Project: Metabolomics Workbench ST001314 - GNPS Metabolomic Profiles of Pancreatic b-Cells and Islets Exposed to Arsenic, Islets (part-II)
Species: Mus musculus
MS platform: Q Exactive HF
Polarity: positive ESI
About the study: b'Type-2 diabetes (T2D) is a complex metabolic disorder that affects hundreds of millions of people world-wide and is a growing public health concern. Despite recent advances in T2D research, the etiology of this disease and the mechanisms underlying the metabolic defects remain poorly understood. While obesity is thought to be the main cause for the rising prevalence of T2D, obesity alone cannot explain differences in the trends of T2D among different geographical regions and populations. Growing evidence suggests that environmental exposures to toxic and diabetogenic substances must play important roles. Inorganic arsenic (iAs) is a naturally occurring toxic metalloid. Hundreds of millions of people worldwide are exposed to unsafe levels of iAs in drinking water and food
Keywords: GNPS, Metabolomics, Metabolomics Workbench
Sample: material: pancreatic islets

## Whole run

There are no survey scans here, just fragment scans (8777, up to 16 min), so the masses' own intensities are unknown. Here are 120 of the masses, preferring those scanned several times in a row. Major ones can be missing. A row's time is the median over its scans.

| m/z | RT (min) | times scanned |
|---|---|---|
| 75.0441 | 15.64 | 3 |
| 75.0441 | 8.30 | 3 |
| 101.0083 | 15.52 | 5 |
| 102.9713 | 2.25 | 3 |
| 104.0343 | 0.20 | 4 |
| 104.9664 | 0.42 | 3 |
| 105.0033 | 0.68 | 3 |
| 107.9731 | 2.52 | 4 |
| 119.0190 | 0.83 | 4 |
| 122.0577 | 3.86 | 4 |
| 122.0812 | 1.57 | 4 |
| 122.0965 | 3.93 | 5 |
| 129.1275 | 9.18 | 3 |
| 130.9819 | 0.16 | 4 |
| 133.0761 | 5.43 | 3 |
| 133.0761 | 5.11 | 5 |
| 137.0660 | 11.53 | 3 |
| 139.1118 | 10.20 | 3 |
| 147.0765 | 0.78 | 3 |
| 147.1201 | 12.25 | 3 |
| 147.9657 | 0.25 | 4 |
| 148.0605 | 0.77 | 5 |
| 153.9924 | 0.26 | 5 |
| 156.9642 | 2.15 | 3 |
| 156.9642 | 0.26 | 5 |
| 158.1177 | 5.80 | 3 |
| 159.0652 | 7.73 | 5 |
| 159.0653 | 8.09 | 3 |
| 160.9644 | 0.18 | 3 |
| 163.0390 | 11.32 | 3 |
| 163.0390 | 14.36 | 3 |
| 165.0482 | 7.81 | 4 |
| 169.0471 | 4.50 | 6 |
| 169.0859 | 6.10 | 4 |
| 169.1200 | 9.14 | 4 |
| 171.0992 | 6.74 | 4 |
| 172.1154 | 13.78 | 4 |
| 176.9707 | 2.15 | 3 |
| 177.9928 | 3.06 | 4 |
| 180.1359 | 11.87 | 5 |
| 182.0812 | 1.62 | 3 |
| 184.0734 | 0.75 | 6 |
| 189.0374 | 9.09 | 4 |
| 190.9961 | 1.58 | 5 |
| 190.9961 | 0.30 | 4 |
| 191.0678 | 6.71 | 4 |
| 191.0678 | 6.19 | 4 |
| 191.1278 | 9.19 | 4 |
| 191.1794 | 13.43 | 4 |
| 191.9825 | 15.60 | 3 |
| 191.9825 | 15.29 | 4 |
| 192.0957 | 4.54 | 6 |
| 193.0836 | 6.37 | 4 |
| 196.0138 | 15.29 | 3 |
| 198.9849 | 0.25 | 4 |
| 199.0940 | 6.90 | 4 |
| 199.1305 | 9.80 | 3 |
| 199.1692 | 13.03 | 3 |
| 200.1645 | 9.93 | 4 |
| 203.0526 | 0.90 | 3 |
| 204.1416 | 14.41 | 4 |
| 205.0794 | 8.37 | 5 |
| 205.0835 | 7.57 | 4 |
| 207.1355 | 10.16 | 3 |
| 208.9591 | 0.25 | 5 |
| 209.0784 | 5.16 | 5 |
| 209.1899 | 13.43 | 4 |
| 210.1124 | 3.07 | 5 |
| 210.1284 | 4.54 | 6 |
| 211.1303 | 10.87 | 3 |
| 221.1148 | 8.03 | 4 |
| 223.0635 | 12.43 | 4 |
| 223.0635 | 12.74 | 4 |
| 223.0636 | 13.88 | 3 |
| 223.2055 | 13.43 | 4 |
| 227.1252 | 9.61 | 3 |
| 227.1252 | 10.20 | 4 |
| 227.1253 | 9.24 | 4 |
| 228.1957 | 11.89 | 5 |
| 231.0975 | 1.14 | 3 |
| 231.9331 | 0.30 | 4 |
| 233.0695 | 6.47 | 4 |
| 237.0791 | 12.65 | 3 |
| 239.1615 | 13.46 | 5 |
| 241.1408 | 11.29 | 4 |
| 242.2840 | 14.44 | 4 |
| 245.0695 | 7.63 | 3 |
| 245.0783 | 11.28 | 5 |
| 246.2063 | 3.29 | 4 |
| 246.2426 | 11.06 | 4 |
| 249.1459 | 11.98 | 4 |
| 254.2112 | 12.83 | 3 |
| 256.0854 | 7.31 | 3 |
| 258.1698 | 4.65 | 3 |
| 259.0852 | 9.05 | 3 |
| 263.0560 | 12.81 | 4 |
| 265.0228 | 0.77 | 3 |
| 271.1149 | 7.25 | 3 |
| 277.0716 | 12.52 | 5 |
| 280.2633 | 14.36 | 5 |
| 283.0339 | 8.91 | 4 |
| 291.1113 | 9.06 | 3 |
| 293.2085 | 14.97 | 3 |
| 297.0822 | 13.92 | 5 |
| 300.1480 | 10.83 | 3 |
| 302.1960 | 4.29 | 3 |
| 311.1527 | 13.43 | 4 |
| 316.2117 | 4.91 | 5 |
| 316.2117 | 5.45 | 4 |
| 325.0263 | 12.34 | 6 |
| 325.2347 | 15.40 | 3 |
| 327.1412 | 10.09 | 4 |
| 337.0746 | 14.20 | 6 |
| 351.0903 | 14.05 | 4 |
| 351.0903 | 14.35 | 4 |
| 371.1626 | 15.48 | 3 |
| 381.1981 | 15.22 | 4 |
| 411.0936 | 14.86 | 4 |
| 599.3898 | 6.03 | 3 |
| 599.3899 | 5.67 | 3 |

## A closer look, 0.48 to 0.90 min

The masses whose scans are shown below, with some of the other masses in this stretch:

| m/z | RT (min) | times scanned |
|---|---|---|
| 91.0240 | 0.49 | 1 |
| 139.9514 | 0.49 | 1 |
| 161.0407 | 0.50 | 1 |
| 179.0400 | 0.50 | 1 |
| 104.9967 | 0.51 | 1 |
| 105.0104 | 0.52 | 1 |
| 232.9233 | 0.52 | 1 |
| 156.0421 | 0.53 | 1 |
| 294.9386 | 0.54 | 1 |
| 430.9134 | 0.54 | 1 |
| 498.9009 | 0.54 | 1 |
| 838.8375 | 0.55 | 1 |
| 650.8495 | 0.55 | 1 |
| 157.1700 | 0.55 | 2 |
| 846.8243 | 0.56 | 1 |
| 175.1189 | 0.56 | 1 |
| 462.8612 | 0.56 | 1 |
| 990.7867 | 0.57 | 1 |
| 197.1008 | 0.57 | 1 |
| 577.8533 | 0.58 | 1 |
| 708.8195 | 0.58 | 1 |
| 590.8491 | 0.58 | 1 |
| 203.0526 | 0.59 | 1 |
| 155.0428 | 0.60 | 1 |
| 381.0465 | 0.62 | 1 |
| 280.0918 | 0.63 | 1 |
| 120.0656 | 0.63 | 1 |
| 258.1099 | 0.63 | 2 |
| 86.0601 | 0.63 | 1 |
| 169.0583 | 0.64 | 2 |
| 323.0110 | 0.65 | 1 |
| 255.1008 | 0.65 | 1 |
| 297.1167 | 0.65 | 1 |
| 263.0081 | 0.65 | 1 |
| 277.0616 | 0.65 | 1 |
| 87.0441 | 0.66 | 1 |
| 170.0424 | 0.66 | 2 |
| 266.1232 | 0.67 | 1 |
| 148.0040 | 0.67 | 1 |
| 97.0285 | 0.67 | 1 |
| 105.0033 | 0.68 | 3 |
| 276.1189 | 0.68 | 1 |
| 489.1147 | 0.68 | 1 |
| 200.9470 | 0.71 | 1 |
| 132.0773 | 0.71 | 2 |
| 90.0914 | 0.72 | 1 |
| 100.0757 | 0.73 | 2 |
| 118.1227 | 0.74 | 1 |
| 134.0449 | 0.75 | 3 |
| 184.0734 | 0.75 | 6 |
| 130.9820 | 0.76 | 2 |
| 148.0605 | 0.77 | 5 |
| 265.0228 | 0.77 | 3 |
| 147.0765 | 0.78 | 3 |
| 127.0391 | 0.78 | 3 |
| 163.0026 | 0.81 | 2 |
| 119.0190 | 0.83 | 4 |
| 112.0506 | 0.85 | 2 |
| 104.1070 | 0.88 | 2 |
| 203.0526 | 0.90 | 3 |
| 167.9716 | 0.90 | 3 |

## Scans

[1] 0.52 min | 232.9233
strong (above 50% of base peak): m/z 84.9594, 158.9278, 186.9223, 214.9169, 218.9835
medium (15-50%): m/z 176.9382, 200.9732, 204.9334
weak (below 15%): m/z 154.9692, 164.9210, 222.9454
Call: Likely inorganic or metal-containing ion. (p = 0.80)

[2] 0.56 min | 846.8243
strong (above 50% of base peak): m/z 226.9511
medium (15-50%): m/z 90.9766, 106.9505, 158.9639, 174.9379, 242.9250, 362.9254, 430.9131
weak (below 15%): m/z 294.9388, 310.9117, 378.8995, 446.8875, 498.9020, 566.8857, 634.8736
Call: Reads as salt cluster ion (C11H16O23Na11K2+). (p = 0.83)

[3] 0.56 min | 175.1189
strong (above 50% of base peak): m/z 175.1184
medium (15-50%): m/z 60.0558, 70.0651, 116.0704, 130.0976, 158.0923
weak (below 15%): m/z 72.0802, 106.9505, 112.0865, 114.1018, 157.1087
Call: C6H14N4O2, seen as [M+H]+. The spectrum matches Arginine, N=C(N)NCCCC(N)C(=O)O (MSI level 2). (Organic acids and derivatives > Carboxylic acids and derivatives).
Annotated peaks:
  70.0651 = C4H8N+
  72.0802 = C4H10N+
  112.0865 = C5H10N3+
  114.1018 = C5H12N3+
  116.0704 = C5H10NO2+
  130.0976 = C5H12N3O+
  157.1087 = C6H13N4O+
  158.0923 = C6H12N3O2+
  175.1184 = precursor

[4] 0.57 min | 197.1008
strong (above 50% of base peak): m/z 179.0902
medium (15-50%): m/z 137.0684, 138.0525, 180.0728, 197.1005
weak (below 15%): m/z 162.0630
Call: Elutes with scan 3, and together they fit one molecule, C6H14N4O2, as [M+H]+ there and [M+Na]+ here. Arginine, C6H14N4O2, [M+Na]+, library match (level 2). SMILES N=C(N)NCCCC(N)C(=O)O. Compound class: Carboxylic acids and derivatives.
Annotated peaks:
  137.0684 = C5H10N2NaO+
  138.0525 = C5H9NNaO2+
  179.0902 = C6H12N4NaO+
  197.1005 = precursor

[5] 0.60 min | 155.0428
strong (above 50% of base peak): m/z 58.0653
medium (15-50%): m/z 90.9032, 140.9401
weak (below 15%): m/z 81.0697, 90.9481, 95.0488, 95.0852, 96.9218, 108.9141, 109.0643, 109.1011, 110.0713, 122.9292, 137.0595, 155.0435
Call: No confident formula. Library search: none.

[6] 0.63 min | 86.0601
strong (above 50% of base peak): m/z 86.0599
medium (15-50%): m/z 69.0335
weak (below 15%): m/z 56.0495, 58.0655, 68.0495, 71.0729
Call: Ion formula probably C4H8NO+. (p = 0.88).
Annotated peaks:
  58.0655 = C3H8N+
  68.0495 = C4H6N+
  69.0335 = C4H5O+
  86.0599 = precursor

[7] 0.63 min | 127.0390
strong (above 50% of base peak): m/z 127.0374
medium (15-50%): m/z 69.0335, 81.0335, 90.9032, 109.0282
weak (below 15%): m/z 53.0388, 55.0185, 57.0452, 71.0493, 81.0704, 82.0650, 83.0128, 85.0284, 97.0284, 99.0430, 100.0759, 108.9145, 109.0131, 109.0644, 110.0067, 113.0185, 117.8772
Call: The ion is C6H7O3+. (p = 0.99).
Annotated peaks:
  53.0388 = C4H5+
  55.0185 = C3H3O+
  69.0335 = C4H5O+
  71.0493 = C4H7O+
  81.0335 = C5H5O+
  83.0128 = C4H3O2+
  85.0284 = C4H5O2+
  97.0284 = C5H5O2+
  99.0430 = C5H7O2+
  109.0282 = C6H5O2+
  127.0374 = precursor

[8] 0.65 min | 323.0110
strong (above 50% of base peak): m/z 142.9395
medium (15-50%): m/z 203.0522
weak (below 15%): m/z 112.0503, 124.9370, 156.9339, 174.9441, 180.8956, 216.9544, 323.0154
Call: Likely inorganic or metal-containing ion. This scan alone may not settle the call. (p = 0.78)

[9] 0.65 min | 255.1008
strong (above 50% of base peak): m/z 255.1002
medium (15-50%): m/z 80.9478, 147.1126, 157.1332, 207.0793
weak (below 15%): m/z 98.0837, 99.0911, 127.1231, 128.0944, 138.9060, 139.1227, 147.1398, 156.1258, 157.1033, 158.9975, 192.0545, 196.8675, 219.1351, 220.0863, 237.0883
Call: Tentative formulas, best first: C8H19N2O5S+ 0.82. If right, neutral C8H18N2O5S, [M+H]+. Assuming C8H19N2O5S+: fragment formulas: 207.0793 C7H15N2O3S+, 157.1332 C8H17N2O+, 147.1126 C6H15N2O2+, 139.1227 C8H15N2+, 127.1231 C7H15N2+. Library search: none.

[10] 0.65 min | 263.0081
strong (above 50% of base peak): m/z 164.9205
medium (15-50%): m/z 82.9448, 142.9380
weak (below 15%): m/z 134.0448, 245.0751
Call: Likely inorganic or metal-containing ion. (p = 0.80)

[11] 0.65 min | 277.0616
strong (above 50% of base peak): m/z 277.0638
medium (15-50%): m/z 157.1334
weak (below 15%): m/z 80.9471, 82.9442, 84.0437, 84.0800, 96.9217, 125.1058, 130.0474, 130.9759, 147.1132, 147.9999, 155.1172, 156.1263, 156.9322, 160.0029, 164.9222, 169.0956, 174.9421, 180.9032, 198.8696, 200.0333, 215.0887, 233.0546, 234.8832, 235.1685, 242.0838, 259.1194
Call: No confident formula. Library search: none.

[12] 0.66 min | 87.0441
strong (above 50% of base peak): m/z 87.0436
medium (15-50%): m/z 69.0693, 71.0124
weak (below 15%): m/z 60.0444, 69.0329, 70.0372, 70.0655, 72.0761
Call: Losses from the precursor: H2O to 69.0329. No confident formula. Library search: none.

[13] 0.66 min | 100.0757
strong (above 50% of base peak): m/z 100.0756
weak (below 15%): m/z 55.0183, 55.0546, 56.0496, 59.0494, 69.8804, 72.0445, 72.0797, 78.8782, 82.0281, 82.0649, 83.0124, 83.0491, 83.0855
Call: The ion is C5H10NO+. (p = 1.00).
Annotated peaks:
  55.0183 = C3H3O+
  55.0546 = C4H7+
  56.0496 = C3H6N+
  59.0494 = C3H7O+
  72.0445 = C3H6NO+
  72.0797 = C4H10N+
  82.0649 = C5H8N+
  83.0491 = C5H7O+
  100.0756 = precursor

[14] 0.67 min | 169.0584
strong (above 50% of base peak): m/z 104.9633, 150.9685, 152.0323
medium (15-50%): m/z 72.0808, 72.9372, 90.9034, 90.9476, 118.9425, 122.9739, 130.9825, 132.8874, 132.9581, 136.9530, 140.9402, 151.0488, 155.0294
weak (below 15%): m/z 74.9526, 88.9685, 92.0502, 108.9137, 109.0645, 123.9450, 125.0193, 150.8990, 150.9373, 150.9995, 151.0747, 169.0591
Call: The ion is C5H10N2NaO3+. This scan alone may not settle the call. Much of the strong signal is not assigned to this ion.

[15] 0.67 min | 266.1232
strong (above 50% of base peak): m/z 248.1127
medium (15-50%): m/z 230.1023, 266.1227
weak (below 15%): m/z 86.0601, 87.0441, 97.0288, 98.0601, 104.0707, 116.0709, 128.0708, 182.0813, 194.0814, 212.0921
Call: Level 3: related to the [M+H]+ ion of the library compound, O=CC(NCC(O)CO)C(O)C(O)C(O)CO, with +C (+12.0000 Da). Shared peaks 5, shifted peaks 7. Likely C10H19NO7, observed as [M+H]+. The formula is firmer than the structure.
Annotated peaks:
  86.0601 = C4H8NO+
  97.0288 = C5H5O2+
  98.0601 = C5H8NO+
  104.0707 = C4H10NO2+
  116.0709 = C5H10NO2+
  128.0708 = C6H10NO2+
  182.0813 = C9H12NO3+
  194.0814 = C10H12NO3+
  212.0921 = C10H14NO4+
  230.1023 = C10H16NO5+
  248.1127 = C10H18NO6+
  266.1227 = precursor

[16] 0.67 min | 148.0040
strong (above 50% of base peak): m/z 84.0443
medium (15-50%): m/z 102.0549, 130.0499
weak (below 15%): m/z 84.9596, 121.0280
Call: No confident formula. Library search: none.

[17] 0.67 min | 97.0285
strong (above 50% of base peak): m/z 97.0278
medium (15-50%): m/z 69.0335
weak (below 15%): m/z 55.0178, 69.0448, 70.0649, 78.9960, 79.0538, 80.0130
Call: Losses from the precursor: CO to 69.0335, C2H2O to 55.0178. No confident formula. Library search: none.

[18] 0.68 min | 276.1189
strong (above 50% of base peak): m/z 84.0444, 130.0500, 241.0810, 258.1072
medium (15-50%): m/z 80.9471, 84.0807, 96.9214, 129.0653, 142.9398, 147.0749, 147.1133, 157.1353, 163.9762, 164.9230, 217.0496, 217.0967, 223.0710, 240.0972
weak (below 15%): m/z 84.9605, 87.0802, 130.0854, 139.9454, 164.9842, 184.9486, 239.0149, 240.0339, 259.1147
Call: The ion is C10H18N3O6+. (p = 0.99). Likely class: Carboxylic acids and derivatives.
Annotated peaks:
  84.0444 = C4H6NO+
  84.0807 = C5H10N+
  87.0802 = C5H11O+
  129.0653 = C5H9N2O2+
  130.0500 = C5H8NO3+
  130.0854 = C6H12NO2+
  147.1133 = C6H15N2O2+
  223.0710 = C10H11N2O4+
  240.0972 = C10H14N3O4+
  241.0810 = C10H13N2O5+
  258.1072 = C10H16N3O5+

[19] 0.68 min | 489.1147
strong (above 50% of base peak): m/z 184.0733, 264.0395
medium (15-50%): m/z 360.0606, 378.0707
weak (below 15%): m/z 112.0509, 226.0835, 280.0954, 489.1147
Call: [M+H]+ of Citicoline (C14H26N4O11P2); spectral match. C[N+](C)(C)CCOP(=O)([O-])OP(=O)(O)OCC1OC(n2ccc(N)nc2=O)C(O)C1O Stereochemistry is not determined. Belongs to Pyrimidine nucleotides.
Annotated peaks:
  112.0509 = C4H6N3O+
  184.0733 = C5H15NO4P+ phosphocholine head group
  226.0835 = C7H17NO5P+
  360.0606 = C10H20NO9P2+
  378.0707 = C10H22NO10P2+
  489.1147 = precursor

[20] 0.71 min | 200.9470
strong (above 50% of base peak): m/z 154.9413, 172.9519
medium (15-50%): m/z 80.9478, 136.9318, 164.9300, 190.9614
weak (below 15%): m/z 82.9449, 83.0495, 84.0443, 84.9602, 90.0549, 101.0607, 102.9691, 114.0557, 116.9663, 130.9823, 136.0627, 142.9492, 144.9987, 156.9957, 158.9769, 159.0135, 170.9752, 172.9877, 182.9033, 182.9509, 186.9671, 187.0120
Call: Likely inorganic or metal-containing ion. (p = 0.80)

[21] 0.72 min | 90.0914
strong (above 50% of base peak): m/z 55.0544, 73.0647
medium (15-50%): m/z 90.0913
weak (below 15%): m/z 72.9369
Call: The ion is C4H12NO+. (p = 1.00).
Structure candidates for C4H11NO [M+H]+, most likely first:
  4-Amino-1-butanol, NCCCCO: 12%
  not listed: 88%
Annotated peaks:
  55.0544 = C4H7+
  73.0647 = C4H9O+
  90.0913 = precursor

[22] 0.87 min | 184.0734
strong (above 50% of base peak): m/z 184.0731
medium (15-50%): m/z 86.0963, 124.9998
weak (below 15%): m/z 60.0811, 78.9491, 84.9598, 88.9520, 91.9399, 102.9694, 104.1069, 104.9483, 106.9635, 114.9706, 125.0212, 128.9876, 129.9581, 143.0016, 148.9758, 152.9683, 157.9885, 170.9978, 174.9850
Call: The ion is C5H15NO4P+. (p = 1.00). Likely class: Organonitrogen compounds.
Annotated peaks:
  60.0811 = C3H10N+
  86.0963 = C5H12N+
  104.1069 = C5H14NO+
  124.9998 = C2H6O4P+
  184.0731 = precursor

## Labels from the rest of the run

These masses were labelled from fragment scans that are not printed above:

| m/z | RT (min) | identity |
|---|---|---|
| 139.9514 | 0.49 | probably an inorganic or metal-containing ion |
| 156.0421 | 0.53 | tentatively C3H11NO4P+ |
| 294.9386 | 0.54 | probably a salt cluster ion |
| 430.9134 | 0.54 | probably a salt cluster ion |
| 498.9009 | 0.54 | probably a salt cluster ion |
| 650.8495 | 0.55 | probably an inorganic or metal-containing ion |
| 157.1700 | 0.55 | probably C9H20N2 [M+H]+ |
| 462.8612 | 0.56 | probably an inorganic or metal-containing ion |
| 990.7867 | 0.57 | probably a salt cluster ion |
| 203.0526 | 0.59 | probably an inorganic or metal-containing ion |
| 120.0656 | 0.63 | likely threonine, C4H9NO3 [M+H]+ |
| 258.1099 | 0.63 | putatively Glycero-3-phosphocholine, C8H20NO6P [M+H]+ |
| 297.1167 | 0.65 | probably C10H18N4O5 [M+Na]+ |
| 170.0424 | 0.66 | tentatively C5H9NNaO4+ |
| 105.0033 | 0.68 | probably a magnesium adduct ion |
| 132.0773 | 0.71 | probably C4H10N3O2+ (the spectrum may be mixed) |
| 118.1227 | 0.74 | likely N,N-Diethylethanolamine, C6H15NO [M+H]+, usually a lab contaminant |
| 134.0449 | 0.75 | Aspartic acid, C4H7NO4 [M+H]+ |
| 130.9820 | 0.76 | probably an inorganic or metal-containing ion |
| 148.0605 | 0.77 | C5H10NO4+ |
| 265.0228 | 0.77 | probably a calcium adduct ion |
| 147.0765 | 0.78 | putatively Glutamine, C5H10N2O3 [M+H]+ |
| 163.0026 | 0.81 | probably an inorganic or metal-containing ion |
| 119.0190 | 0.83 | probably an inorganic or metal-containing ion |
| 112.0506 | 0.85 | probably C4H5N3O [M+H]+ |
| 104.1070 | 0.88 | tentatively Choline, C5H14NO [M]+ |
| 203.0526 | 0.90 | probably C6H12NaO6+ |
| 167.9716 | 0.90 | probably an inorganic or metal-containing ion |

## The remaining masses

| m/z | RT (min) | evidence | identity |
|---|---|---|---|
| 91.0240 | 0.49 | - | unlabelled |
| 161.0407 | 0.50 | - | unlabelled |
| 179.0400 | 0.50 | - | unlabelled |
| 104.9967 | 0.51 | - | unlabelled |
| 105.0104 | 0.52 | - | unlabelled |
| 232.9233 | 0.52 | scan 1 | probably an inorganic or metal-containing ion |
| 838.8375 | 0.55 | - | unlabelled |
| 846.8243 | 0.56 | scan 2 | probably a salt cluster ion |
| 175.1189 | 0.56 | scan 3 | putatively Arginine, C6H14N4O2 [M+H]+ |
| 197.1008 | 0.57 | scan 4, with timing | probably [M+Na]+ of the molecule that gives 175.1189 (putatively Arginine) |
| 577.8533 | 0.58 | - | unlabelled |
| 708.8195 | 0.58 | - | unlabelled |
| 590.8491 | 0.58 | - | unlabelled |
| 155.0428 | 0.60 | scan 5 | unlabelled |
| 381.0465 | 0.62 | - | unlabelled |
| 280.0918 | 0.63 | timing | probably [M+Na]+ of the molecule that gives 258.1099 (putatively Glycero-3-phosphocholine) |
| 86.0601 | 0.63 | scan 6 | tentatively C4H8NO+ |
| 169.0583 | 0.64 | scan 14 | probably C5H10N2NaO3+ (the spectrum may be mixed) |
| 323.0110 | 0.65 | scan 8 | probably an inorganic or metal-containing ion |
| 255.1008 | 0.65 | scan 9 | unlabelled |
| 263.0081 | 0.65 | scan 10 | probably an inorganic or metal-containing ion |
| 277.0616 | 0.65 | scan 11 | unlabelled |
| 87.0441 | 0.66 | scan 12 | unlabelled |
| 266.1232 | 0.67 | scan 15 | probably C10H19NO7 [M+H]+ |
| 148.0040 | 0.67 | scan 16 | unlabelled |
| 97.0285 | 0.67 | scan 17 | unlabelled |
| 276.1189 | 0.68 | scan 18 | C10H18N3O6+ |
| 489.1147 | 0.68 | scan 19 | putatively Citicoline, C14H26N4O11P2 [M+H]+ |
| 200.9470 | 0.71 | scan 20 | probably an inorganic or metal-containing ion |
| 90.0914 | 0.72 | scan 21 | C4H12NO+ |
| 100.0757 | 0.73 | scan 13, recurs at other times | C5H10NO+ (perhaps background, or a peak's tail) |
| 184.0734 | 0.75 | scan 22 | C5H15NO4P+ |
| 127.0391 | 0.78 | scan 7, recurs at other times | C6H7O3+ (perhaps background, or a peak's tail) |

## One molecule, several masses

- At 0.56 min, 2 masses probably come from one molecule, putatively Arginine (C6H14N4O2): 175.1189 [M+H]+ and 197.1008 [M+Na]+.
- At 0.63 min, 2 masses probably come from one molecule, putatively Glycero-3-phosphocholine (C8H20NO6P): 258.1099 [M+H]+ and 280.0918 [M+Na]+.